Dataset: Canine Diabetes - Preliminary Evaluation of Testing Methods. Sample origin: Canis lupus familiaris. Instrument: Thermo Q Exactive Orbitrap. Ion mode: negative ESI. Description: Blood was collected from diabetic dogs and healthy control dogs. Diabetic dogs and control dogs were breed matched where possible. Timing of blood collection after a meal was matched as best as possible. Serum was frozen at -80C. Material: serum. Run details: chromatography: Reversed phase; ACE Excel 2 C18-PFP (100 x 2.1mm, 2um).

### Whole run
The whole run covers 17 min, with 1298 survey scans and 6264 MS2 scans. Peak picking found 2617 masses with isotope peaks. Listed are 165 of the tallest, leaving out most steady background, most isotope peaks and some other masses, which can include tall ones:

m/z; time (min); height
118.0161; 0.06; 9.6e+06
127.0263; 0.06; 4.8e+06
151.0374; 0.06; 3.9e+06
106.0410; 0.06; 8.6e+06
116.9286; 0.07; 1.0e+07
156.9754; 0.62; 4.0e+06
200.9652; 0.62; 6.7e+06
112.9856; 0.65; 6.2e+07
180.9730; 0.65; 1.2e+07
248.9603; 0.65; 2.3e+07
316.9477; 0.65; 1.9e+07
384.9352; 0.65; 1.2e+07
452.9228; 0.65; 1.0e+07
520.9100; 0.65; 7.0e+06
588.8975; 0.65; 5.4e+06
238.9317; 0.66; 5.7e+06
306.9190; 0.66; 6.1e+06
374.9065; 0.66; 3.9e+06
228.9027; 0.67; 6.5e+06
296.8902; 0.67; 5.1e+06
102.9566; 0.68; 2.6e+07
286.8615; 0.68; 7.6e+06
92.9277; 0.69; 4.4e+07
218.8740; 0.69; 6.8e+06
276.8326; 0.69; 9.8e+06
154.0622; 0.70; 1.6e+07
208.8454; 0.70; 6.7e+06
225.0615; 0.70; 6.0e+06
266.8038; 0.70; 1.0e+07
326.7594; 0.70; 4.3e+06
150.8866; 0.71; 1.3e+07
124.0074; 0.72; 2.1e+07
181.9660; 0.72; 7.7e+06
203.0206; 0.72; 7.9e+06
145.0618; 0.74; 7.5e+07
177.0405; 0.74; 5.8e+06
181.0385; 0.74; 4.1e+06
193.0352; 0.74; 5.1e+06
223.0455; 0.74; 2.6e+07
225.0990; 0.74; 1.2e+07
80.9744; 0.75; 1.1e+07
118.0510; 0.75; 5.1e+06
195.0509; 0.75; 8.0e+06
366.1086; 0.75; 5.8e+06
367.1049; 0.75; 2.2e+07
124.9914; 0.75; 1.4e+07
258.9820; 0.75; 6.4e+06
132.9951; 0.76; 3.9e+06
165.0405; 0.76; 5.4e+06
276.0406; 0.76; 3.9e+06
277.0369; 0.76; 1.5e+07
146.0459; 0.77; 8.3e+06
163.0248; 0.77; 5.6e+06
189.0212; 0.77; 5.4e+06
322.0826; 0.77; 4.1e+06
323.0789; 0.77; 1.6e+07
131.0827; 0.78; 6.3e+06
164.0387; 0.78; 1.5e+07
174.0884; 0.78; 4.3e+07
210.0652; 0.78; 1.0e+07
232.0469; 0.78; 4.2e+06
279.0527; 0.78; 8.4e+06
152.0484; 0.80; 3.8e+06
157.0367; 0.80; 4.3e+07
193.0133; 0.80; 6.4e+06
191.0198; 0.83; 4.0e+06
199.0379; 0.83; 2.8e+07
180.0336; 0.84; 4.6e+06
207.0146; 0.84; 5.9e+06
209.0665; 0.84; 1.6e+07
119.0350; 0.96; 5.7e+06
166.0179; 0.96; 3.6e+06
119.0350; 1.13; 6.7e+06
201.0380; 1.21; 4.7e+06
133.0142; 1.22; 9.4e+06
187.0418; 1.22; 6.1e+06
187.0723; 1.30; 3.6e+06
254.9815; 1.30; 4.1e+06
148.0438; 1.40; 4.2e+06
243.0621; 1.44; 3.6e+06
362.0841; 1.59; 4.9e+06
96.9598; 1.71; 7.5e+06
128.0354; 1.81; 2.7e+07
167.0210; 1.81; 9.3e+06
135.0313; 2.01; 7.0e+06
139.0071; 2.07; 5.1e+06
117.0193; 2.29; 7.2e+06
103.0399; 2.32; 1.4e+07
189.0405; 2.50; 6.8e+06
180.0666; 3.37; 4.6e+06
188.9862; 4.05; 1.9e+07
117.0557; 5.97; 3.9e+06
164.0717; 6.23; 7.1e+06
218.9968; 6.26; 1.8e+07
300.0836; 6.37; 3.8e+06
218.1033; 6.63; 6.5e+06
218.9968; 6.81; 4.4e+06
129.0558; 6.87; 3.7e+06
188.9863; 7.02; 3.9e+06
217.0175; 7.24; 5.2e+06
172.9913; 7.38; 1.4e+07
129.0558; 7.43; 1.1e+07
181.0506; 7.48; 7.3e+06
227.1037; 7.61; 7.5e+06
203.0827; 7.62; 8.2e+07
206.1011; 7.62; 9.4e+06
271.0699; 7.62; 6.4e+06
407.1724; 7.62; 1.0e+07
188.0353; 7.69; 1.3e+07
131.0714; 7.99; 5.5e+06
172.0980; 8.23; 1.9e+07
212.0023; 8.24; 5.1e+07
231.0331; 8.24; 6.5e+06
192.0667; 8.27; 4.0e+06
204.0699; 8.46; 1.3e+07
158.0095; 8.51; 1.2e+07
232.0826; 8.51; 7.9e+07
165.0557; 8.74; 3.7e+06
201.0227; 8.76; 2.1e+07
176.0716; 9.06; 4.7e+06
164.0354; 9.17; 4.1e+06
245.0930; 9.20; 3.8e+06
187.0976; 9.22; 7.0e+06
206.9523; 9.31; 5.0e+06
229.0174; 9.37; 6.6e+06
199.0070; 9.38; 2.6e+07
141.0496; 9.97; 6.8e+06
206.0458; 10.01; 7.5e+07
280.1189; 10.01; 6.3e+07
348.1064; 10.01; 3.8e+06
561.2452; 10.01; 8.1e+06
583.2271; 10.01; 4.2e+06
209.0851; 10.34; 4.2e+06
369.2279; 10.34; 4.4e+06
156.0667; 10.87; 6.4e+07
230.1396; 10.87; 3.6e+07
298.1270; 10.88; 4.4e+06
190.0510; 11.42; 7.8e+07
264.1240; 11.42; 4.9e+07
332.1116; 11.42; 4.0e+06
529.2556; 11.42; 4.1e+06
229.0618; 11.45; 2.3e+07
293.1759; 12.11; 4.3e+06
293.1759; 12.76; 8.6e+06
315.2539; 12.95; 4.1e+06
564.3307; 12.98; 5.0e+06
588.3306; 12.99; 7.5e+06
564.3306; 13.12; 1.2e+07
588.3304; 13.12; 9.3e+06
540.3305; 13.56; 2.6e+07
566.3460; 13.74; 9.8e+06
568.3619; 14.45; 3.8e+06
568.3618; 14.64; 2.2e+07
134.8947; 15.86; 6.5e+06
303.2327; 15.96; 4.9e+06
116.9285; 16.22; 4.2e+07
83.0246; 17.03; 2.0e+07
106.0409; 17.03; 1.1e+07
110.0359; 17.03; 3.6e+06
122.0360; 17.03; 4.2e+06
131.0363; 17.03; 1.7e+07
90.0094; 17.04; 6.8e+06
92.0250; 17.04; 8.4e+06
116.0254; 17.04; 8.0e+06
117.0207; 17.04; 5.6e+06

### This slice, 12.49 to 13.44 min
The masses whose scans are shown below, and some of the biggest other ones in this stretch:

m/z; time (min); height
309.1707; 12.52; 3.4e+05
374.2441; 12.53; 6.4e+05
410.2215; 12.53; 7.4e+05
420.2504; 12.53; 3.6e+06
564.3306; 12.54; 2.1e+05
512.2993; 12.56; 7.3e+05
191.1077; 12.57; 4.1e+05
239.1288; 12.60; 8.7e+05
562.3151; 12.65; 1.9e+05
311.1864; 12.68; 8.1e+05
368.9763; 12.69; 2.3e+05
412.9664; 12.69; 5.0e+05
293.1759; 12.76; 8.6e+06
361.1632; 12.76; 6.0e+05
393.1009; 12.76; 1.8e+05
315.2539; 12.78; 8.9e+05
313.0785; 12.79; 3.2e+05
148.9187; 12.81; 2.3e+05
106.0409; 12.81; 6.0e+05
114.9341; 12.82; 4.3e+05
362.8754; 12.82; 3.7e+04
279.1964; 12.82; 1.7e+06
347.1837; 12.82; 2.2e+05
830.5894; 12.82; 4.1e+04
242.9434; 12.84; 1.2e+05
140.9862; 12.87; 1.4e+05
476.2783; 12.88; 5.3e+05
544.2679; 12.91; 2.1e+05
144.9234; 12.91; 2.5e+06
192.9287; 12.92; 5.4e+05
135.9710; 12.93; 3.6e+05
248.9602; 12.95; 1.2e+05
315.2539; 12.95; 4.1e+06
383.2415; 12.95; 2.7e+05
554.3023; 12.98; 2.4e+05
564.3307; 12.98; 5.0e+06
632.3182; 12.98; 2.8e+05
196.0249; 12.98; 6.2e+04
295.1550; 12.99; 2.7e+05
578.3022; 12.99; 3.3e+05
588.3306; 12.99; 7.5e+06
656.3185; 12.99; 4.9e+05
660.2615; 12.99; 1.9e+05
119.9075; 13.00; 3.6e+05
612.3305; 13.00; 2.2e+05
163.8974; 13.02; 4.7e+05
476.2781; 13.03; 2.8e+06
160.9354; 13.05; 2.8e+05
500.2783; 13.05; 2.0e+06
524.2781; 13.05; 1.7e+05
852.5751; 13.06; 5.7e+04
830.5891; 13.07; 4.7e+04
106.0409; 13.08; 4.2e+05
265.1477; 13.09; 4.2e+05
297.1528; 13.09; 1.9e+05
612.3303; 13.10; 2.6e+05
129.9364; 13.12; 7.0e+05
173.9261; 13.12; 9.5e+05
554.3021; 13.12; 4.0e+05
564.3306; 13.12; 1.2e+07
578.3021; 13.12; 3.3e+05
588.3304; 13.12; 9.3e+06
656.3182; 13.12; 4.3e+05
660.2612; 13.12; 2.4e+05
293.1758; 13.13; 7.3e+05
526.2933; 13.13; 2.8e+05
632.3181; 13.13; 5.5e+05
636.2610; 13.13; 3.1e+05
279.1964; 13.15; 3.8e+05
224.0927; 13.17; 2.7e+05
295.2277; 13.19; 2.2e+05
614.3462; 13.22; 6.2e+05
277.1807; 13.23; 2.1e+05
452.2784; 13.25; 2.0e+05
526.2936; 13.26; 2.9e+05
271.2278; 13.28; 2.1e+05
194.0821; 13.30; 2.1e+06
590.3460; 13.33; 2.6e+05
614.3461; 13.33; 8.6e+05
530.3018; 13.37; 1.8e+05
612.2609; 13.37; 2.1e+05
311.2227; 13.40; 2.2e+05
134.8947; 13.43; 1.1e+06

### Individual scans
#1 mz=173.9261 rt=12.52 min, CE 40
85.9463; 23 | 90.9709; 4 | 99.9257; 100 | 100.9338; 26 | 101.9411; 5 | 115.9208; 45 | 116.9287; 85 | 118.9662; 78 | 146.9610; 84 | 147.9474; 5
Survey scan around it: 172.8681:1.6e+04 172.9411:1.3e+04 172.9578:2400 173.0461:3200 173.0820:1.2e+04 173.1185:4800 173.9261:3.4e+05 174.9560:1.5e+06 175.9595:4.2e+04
Reads as inorganic or metal-containing ion.

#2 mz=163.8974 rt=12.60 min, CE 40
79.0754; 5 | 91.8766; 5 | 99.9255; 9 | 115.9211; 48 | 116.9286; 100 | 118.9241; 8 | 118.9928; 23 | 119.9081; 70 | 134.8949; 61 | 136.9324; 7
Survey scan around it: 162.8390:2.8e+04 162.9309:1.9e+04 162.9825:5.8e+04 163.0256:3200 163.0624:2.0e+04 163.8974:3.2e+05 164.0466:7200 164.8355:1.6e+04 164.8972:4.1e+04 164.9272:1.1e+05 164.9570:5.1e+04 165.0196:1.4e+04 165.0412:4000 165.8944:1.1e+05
Reads as inorganic or metal-containing ion.

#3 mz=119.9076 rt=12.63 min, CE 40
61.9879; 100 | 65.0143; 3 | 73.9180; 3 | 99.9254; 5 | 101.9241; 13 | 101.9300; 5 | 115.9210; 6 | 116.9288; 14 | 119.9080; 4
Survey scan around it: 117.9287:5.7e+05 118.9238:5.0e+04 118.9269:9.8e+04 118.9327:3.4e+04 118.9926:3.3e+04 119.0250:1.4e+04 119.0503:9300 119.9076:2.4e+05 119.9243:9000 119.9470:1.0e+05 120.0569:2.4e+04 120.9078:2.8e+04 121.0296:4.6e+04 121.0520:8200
Reads as inorganic or metal-containing ion.

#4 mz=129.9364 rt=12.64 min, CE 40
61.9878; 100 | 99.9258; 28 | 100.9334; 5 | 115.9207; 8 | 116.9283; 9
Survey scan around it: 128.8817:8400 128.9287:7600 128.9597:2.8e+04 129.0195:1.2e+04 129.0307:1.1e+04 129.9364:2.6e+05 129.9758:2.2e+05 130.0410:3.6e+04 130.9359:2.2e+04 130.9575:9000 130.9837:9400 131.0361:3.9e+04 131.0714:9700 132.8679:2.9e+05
Reads as inorganic or metal-containing ion. The spectrum may be mixed.

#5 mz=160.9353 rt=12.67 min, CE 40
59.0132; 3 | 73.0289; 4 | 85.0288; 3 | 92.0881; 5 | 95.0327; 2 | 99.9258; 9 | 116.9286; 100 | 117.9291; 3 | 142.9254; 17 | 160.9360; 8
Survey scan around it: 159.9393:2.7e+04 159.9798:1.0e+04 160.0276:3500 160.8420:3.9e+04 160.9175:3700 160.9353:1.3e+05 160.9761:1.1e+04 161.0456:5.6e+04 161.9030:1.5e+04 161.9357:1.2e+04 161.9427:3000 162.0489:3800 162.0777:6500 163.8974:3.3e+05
Reads as inorganic or metal-containing ion.

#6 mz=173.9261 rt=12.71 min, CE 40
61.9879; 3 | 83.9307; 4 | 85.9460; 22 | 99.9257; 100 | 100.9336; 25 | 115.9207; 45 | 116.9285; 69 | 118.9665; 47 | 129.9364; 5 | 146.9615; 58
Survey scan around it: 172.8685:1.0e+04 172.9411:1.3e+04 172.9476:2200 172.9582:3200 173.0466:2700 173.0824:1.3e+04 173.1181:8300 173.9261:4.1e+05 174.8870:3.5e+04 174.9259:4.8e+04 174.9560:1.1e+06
Reads as inorganic or metal-containing ion.

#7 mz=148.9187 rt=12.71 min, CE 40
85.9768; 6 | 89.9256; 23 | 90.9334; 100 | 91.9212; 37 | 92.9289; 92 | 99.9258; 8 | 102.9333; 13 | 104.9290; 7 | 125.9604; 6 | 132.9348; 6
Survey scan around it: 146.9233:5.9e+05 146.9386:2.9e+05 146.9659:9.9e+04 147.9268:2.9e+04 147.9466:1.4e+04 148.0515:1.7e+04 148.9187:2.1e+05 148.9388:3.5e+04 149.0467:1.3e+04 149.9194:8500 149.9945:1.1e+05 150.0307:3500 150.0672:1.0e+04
Reads as inorganic or metal-containing ion.

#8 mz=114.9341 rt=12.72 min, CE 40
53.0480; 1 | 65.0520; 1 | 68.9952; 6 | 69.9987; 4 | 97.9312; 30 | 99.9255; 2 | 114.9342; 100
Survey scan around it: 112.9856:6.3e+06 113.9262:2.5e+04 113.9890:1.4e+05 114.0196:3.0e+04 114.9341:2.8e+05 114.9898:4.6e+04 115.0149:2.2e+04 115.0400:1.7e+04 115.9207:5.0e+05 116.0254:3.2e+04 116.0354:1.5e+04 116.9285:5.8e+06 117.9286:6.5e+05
Reads as inorganic or metal-containing ion. This scan alone may not settle the call.

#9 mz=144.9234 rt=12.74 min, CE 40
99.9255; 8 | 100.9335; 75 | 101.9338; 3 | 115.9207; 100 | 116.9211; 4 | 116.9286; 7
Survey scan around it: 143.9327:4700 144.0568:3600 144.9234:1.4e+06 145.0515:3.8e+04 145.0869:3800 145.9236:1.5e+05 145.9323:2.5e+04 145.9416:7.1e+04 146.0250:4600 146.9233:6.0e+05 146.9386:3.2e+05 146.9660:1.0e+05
Reads as inorganic or metal-containing ion.

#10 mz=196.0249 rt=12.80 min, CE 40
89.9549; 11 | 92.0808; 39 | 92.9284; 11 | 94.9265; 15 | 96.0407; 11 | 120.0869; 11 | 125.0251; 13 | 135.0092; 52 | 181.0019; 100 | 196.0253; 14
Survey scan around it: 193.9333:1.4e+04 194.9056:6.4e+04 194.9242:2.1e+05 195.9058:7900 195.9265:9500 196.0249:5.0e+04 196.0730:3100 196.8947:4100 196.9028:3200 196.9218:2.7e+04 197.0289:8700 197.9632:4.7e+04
Tentatively 5-Nitrovanillin, COc1cc(C=O)cc([N+](=O)[O-])c1O (C8H7NO5, [M-H]-). Likely class: Benzene and substituted derivatives.
Peaks: 196.0253 C8H6NO5- (precursor) | 125.0251 C6H5O3- loss of C2HNO2
Chance of each structure for C8H7NO5 [M-H]-: 5-Nitrovanillin, COc1cc(C=O)cc([N+](=O)[O-])c1O: 55% | (4-hydroxy-3-methoxyphenyl)-nitromethanone, COc1cc(C(=O)[N+](=O)[O-])ccc1O: 7% | none of these: 38%

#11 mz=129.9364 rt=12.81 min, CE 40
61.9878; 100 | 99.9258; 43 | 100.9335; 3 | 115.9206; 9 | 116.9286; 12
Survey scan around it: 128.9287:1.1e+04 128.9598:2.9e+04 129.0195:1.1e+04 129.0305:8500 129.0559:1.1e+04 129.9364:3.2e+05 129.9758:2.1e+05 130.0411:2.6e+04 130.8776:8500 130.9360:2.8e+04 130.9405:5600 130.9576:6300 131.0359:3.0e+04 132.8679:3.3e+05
Reads as inorganic or metal-containing ion.

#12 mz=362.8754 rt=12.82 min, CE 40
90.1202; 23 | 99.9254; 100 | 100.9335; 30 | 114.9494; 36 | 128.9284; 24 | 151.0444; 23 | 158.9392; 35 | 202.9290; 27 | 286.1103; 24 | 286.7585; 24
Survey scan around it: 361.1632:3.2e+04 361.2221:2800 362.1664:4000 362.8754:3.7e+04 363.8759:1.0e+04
Reads as inorganic or metal-containing ion.

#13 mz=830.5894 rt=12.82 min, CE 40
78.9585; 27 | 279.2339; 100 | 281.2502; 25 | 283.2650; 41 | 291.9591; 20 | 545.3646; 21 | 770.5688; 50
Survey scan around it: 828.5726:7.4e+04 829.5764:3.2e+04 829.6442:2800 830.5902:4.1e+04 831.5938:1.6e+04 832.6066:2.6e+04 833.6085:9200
Fragments are those of a phosphatidylcholine. Mass fits PC 36:2, C44H84NO8P, as [M+HCOO]-.
Peaks: 770.5688 C43H81NO8P- loss of C2H4O2 | 283.2650 C18H35O2- | 279.2339 C18H31O2- | 78.9585 O3P-

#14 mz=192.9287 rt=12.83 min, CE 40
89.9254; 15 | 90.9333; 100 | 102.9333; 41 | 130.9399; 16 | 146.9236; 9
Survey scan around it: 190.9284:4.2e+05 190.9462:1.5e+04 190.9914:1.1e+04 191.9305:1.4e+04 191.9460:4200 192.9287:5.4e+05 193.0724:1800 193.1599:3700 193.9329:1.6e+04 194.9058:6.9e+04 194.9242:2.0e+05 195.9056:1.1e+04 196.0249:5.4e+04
Reads as inorganic or metal-containing ion.

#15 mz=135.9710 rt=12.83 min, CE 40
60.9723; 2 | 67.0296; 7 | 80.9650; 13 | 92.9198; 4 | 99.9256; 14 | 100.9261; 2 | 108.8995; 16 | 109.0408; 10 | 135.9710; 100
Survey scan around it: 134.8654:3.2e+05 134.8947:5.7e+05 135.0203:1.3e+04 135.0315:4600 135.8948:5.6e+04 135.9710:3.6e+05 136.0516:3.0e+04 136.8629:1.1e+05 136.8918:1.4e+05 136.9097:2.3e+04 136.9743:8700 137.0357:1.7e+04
C2H2NO4S-; most likely C2H3NO4S as [M-H]-. No structure assigned.

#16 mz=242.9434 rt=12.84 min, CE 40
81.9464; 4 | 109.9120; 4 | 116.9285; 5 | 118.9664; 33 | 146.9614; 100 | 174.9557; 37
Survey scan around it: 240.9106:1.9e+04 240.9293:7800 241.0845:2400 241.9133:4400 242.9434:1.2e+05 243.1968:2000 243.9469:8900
Reads as inorganic or metal-containing ion.

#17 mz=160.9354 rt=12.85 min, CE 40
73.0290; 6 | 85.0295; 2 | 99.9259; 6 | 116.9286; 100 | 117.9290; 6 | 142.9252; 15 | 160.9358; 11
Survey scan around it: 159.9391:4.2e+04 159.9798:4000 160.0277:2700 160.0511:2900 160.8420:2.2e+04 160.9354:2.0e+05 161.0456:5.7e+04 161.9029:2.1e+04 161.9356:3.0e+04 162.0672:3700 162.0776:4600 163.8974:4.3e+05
Reads as inorganic or metal-containing ion.

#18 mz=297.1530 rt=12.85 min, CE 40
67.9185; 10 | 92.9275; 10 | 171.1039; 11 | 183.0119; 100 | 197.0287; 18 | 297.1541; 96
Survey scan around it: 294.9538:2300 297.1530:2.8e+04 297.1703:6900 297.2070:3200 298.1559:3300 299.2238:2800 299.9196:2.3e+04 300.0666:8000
[M-H]- of C16H26O3S; probably C10-LAS, CCCCCCC(CCC)c1ccc(S(=O)(=O)O)cc1 or a near isomer.
Peaks: 297.1541 C16H25O3S- (precursor) | 197.0287 C9H9O3S- | 183.0119 C8H7O3S-
Chance of each structure for C16H26O3S [M-H]-: C10-LAS, CCCCCCC(CCC)c1ccc(S(=O)(=O)O)cc1: 40% | 4-decan-3-ylbenzenesulfonic acid, CCCCCCCC(CC)c1ccc(S(=O)(=O)O)cc1: 13% | 4-decan-5-ylbenzenesulfonic acid, CCCCCC(CCCC)c1ccc(S(=O)(=O)O)cc1: 6% | 4-decylbenzenesulfonic acid, CCCCCCCCCCc1ccc(S(=O)(=O)O)cc1: 4% | none of these: 37%

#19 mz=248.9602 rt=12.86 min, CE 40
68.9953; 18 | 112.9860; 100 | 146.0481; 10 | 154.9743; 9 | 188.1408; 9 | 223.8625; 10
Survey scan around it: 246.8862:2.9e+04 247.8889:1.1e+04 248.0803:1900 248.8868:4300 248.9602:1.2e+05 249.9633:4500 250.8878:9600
Reads as inorganic or metal-containing ion.

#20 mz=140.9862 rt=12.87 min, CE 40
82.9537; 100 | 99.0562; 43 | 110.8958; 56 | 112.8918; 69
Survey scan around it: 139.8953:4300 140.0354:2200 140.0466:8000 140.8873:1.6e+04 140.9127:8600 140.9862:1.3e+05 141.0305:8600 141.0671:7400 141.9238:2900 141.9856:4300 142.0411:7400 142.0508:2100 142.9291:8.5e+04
Reads as inorganic or metal-containing ion.

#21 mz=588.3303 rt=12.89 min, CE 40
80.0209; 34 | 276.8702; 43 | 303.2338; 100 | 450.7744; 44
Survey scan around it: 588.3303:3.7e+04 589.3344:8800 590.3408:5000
A weak lead: LPC 20:4, C28H50NO7P, [M+HCOO]-. Much of the strong signal is not assigned to this ion.

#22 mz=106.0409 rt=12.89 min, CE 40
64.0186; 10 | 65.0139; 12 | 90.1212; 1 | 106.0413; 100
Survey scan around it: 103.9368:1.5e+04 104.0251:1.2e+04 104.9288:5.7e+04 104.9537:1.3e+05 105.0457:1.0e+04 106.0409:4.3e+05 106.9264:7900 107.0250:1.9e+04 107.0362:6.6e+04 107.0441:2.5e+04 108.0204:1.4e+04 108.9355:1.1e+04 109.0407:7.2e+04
C5H4N3-; most likely C5H5N3 as [M-H]-. No structure assigned.
Peaks: 106.0413 C5H4N3- (precursor) | 65.0139 C3HN2- loss of C2H3N | 64.0186 C4H2N- loss of CH2N2

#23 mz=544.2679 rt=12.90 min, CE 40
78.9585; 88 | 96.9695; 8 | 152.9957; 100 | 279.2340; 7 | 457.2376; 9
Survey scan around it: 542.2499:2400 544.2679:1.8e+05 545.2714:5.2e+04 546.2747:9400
Lipid LPS 20:4 (C26H44NO9P, [M-H]-); chains and positions are not fixed.
Peaks: 457.2376 C23H38O7P- loss of C3H5NO2 | 279.2340 C18H31O2- | 152.9957 C3H6O5P- | 96.9695 H2O4P- | 78.9585 O3P-

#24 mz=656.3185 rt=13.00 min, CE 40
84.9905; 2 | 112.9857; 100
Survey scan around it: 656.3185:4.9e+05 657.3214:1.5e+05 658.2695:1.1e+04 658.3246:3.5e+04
Elutes with scan 21, and together they fit one molecule, C28H50NO7P, as [M+HCOO]- there and [M+HCOO+HCOONa]- here. That would make the ion C30H52NNaO11P-.
Peaks: 112.9857 C2H2NaO4-

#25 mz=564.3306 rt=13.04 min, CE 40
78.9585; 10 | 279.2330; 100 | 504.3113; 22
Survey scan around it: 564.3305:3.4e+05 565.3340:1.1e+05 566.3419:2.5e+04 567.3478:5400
[M+HCOO]- of LPC 18:2, C26H50NO7P (rule-based lipid annotation).
Peaks: 279.2330 C18H31O2- | 78.9585 O3P-

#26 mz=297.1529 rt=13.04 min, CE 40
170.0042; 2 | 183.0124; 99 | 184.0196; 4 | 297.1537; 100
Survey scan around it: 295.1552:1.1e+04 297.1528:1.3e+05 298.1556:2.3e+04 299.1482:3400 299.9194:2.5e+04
C16H25O3S-; most likely C16H26O3S as [M-H]-. No structure assigned. Likely class: Benzene and substituted derivatives.
Peaks: 297.1537 C16H25O3S- (precursor) | 183.0124 C8H7O3S-
Chance of each structure for C16H26O3S [M-H]-: 4-decan-3-ylbenzenesulfonic acid, CCCCCCCC(CC)c1ccc(S(=O)(=O)O)cc1: 19% | 4-decan-2-ylbenzenesulfonic acid, CCCCCCCCC(C)c1ccc(S(=O)(=O)O)cc1: 7% | 4-decylbenzenesulfonic acid, CCCCCCCCCCc1ccc(S(=O)(=O)O)cc1: 5% | 4-decan-5-ylbenzenesulfonic acid, CCCCCC(CCCC)c1ccc(S(=O)(=O)O)cc1: 4% | C10-LAS, CCCCCCC(CCC)c1ccc(S(=O)(=O)O)cc1: 4% | none of these: 61%

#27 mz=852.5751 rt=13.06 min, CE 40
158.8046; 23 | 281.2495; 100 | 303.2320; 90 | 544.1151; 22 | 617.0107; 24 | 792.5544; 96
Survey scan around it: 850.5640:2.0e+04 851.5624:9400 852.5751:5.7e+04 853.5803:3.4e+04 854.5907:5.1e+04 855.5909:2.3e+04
PC 18:1_20:4, C46H82NO8P, [M+HCOO]-; phosphatidylcholine by its class-specific fragments.
Peaks: 792.5544 C45H79NO8P- loss of C2H4O2 | 281.2495 C18H33O2-

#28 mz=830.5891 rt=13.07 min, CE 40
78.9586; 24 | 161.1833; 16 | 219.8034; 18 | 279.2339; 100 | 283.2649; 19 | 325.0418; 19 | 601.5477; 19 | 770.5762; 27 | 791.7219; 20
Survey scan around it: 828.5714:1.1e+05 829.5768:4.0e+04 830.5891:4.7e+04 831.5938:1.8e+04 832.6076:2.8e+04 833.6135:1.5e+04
C45H85NO10P-; most likely C44H84NO8P as [M+HCOO]-. No structure assigned. Likely class: Glycerophospholipids.
Peaks: 283.2649 C18H35O2- | 279.2339 C18H31O2- | 78.9586 O3P-

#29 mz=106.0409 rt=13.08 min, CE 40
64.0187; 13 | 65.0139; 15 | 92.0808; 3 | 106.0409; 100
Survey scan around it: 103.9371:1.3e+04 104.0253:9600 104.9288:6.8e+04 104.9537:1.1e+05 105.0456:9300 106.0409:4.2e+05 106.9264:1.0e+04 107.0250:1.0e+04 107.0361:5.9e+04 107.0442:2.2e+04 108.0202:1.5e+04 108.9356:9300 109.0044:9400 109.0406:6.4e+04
C5H4N3-; most likely C5H5N3 as [M-H]-. No structure assigned.
Peaks: 106.0409 C5H4N3- (precursor) | 65.0139 C3HN2- loss of C2H3N | 64.0187 C4H2N- loss of CH2N2
Chance of each structure for C5H5N3 [M-H]-: 2-(1-aminoethylidene)propanedinitrile, CC(N)=C(C#N)C#N: 6% | CC(CC#N)=NC#N (in silico): 5% | none of these: 89%

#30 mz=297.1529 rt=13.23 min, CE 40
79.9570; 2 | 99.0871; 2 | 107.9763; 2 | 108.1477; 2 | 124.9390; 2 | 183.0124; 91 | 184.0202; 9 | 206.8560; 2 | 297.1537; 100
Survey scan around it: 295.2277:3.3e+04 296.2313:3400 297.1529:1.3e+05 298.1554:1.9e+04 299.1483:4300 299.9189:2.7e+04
C16H25O3S-; most likely C16H26O3S as [M-H]-. No structure assigned. Likely class: Benzene and substituted derivatives.
Peaks: 297.1537 C16H25O3S- (precursor) | 184.0202 C8H8O3S-• | 183.0124 C8H7O3S-
Chance of each structure for C16H26O3S [M-H]-: 4-decan-3-ylbenzenesulfonic acid, CCCCCCCC(CC)c1ccc(S(=O)(=O)O)cc1: 19% | 4-decan-2-ylbenzenesulfonic acid, CCCCCCCCC(C)c1ccc(S(=O)(=O)O)cc1: 7% | 4-decylbenzenesulfonic acid, CCCCCCCCCCc1ccc(S(=O)(=O)O)cc1: 5% | 4-decan-5-ylbenzenesulfonic acid, CCCCCC(CCCC)c1ccc(S(=O)(=O)O)cc1: 4% | C10-LAS, CCCCCCC(CCC)c1ccc(S(=O)(=O)O)cc1: 4% | none of these: 61%

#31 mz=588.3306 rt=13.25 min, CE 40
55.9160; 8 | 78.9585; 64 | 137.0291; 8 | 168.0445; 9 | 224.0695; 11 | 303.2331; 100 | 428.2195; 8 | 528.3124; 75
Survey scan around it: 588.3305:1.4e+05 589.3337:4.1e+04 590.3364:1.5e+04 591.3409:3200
[M+HCOO]- of LPC 20:4, C28H50NO7P (rule-based lipid annotation).
Peaks: 303.2331 C20H31O2- | 224.0695 C7H15NO5P- | 78.9585 O3P-

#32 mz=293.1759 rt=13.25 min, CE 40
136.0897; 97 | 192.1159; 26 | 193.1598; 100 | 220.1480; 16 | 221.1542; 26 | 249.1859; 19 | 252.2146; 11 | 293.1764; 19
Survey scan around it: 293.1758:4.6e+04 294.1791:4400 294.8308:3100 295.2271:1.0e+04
Ion formula C17H25O4-; adduct and structure open.
Peaks: 293.1764 C17H25O4- (precursor) | 249.1859 C16H25O2- loss of CO2 | 221.1542 C14H21O2- loss of C3H4O2 | 193.1598 C13H21O- | 192.1159 C12H16O2-• | 136.0897 C9H12O-•

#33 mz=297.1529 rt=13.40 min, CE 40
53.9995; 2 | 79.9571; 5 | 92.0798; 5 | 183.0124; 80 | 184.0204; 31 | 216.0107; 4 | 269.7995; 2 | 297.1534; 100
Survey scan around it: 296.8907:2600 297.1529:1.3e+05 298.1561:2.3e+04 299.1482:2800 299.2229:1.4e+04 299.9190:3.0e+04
C16H25O3S-; most likely C16H26O3S as [M-H]-. No structure assigned. Likely class: Benzene and substituted derivatives.
Peaks: 297.1534 C16H25O3S- (precursor) | 184.0204 C8H8O3S-• | 183.0124 C8H7O3S-
Chance of each structure for C16H26O3S [M-H]-: 4-decan-3-ylbenzenesulfonic acid, CCCCCCCC(CC)c1ccc(S(=O)(=O)O)cc1: 18% | 4-decan-2-ylbenzenesulfonic acid, CCCCCCCCC(C)c1ccc(S(=O)(=O)O)cc1: 7% | 4-decylbenzenesulfonic acid, CCCCCCCCCCc1ccc(S(=O)(=O)O)cc1: 5% | 4-decan-5-ylbenzenesulfonic acid, CCCCCC(CCCC)c1ccc(S(=O)(=O)O)cc1: 4% | C10-LAS, CCCCCCC(CCC)c1ccc(S(=O)(=O)O)cc1: 4% | none of these: 62%

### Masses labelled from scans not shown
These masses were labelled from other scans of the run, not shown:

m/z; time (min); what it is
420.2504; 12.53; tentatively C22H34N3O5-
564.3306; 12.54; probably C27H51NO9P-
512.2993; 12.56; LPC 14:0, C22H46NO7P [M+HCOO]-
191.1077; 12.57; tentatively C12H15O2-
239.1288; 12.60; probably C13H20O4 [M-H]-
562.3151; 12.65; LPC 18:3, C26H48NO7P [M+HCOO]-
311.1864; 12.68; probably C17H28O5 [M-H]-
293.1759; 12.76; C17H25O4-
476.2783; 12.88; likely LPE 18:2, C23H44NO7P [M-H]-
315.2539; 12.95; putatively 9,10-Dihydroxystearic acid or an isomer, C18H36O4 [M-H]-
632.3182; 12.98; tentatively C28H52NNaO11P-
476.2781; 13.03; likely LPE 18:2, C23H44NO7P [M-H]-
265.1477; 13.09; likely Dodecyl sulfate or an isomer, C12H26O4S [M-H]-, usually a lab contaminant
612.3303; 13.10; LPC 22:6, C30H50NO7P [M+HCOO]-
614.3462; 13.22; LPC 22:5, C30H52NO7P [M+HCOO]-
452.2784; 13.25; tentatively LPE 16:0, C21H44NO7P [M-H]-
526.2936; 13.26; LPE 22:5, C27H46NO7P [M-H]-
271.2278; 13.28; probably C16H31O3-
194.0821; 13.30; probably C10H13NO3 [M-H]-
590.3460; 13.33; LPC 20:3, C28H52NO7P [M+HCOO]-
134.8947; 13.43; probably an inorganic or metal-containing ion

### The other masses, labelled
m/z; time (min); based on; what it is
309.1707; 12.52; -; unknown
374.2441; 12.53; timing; probably [M-H]- of the molecule that gives 420.2504 (tentatively C21H33N3O3)
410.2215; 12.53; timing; probably [M+Cl]- of the molecule that gives 420.2504 (tentatively C21H33N3O3)
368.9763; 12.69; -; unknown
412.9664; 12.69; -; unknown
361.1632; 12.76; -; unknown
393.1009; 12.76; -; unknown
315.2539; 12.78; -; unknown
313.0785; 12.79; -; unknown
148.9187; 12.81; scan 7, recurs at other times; probably an inorganic or metal-containing ion (perhaps background, or a peak's tail)
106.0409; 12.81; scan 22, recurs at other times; probably C5H5N3 [M-H]- (perhaps background, or a peak's tail)
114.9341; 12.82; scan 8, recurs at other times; probably an inorganic or metal-containing ion (perhaps background, or a peak's tail)
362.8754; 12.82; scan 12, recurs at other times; probably an inorganic or metal-containing ion (perhaps background, or a peak's tail)
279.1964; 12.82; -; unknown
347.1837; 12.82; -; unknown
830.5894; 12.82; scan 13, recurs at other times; PC 36:2, C44H84NO8P [M+HCOO]- (perhaps background, or a peak's tail)
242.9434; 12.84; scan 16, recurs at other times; probably an inorganic or metal-containing ion (perhaps background, or a peak's tail)
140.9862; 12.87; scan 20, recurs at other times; probably an inorganic or metal-containing ion (perhaps background, or a peak's tail)
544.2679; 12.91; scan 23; LPS 20:4, C26H44NO9P [M-H]-
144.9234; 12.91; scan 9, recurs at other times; probably an inorganic or metal-containing ion (perhaps background, or a peak's tail)
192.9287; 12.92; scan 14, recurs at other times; probably an inorganic or metal-containing ion (perhaps background, or a peak's tail)
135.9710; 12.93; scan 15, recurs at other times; probably C2H3NO4S [M-H]- (perhaps background, or a peak's tail)
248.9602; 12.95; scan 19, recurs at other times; probably an inorganic or metal-containing ion (perhaps background, or a peak's tail)
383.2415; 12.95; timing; probably [M-H+HCOONa]- of the molecule that gives 315.2539 (putatively 9,10-Dihydroxystearic acid or an isomer)
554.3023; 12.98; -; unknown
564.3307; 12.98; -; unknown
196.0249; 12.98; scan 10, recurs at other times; tentatively 5-Nitrovanillin, C8H7NO5 [M-H]- (perhaps background, or a peak's tail)
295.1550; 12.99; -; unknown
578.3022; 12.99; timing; probably [M+Cl]- of the molecule that gives 588.3306 (tentatively LPC 20:4)
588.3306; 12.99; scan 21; tentatively LPC 20:4, C28H50NO7P [M+HCOO]- (the spectrum may be mixed)
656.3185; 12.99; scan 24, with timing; probably [M+HCOO+HCOONa]- of the molecule that gives 588.3306 (tentatively LPC 20:4)
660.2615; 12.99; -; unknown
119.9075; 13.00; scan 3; probably an inorganic or metal-containing ion
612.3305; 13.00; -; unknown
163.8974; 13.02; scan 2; probably an inorganic or metal-containing ion
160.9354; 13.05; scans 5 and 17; probably an inorganic or metal-containing ion
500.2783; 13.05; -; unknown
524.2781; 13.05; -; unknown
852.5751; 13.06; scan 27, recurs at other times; PC 18:1_20:4, C46H82NO8P [M+HCOO]- (perhaps background, or a peak's tail)
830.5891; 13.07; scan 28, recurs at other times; probably C44H84NO8P [M+HCOO]- (perhaps background, or a peak's tail)
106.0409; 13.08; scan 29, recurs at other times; probably C5H5N3 [M-H]- (perhaps background, or a peak's tail)
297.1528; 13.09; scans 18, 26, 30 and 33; likely C10-LAS or an isomer, C16H26O3S [M-H]-, usually a lab contaminant
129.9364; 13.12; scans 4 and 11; probably an inorganic or metal-containing ion
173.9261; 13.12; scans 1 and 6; probably an inorganic or metal-containing ion
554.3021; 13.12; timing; probably [M+Cl]- of the molecule that gives 564.3306 (LPC 18:2)
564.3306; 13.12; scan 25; LPC 18:2, C26H50NO7P [M+HCOO]-
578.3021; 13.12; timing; probably [M+Cl]- of the molecule that gives 588.3304 (LPC 20:4)
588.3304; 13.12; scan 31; LPC 20:4, C28H50NO7P [M+HCOO]-
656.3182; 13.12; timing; probably [M+HCOO+HCOONa]- of the molecule that gives 588.3304 (LPC 20:4)
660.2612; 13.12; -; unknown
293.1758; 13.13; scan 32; C17H25O4-
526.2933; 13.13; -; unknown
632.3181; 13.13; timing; probably [M+HCOO+HCOONa]- of the molecule that gives 564.3306 (LPC 18:2)
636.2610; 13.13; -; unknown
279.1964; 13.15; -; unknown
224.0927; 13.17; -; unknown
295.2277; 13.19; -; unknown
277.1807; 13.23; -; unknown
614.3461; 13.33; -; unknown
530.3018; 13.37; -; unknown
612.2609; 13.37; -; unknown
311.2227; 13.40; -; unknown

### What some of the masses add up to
- At 12.53 min, 3 masses probably come from one molecule, C21H33N3O3: 420.2504 [M+HCOO]-, 374.2441 [M-H]- and 410.2215 [M+Cl]-.
- At 12.95 min, 2 masses probably come from one molecule, putatively 9,10-Dihydroxystearic acid or an isomer (C18H36O4): 315.2539 [M-H]- and 383.2415 [M-H+HCOONa]-.
- At 12.99 min, 3 masses probably come from one molecule, tentatively LPC 20:4 (C28H50NO7P): 588.3306 [M+HCOO]-, 578.3022 [M+Cl]- and 656.3185 [M+HCOO+HCOONa]-.
- At 13.12 min, 3 masses probably come from one molecule, LPC 18:2 (C26H50NO7P): 564.3306 [M+HCOO]-, 554.3021 [M+Cl]- and 632.3181 [M+HCOO+HCOONa]-.
- At 13.12 min, 3 masses probably come from one molecule, LPC 20:4 (C28H50NO7P): 588.3304 [M+HCOO]-, 578.3021 [M+Cl]- and 656.3182 [M+HCOO+HCOONa]-.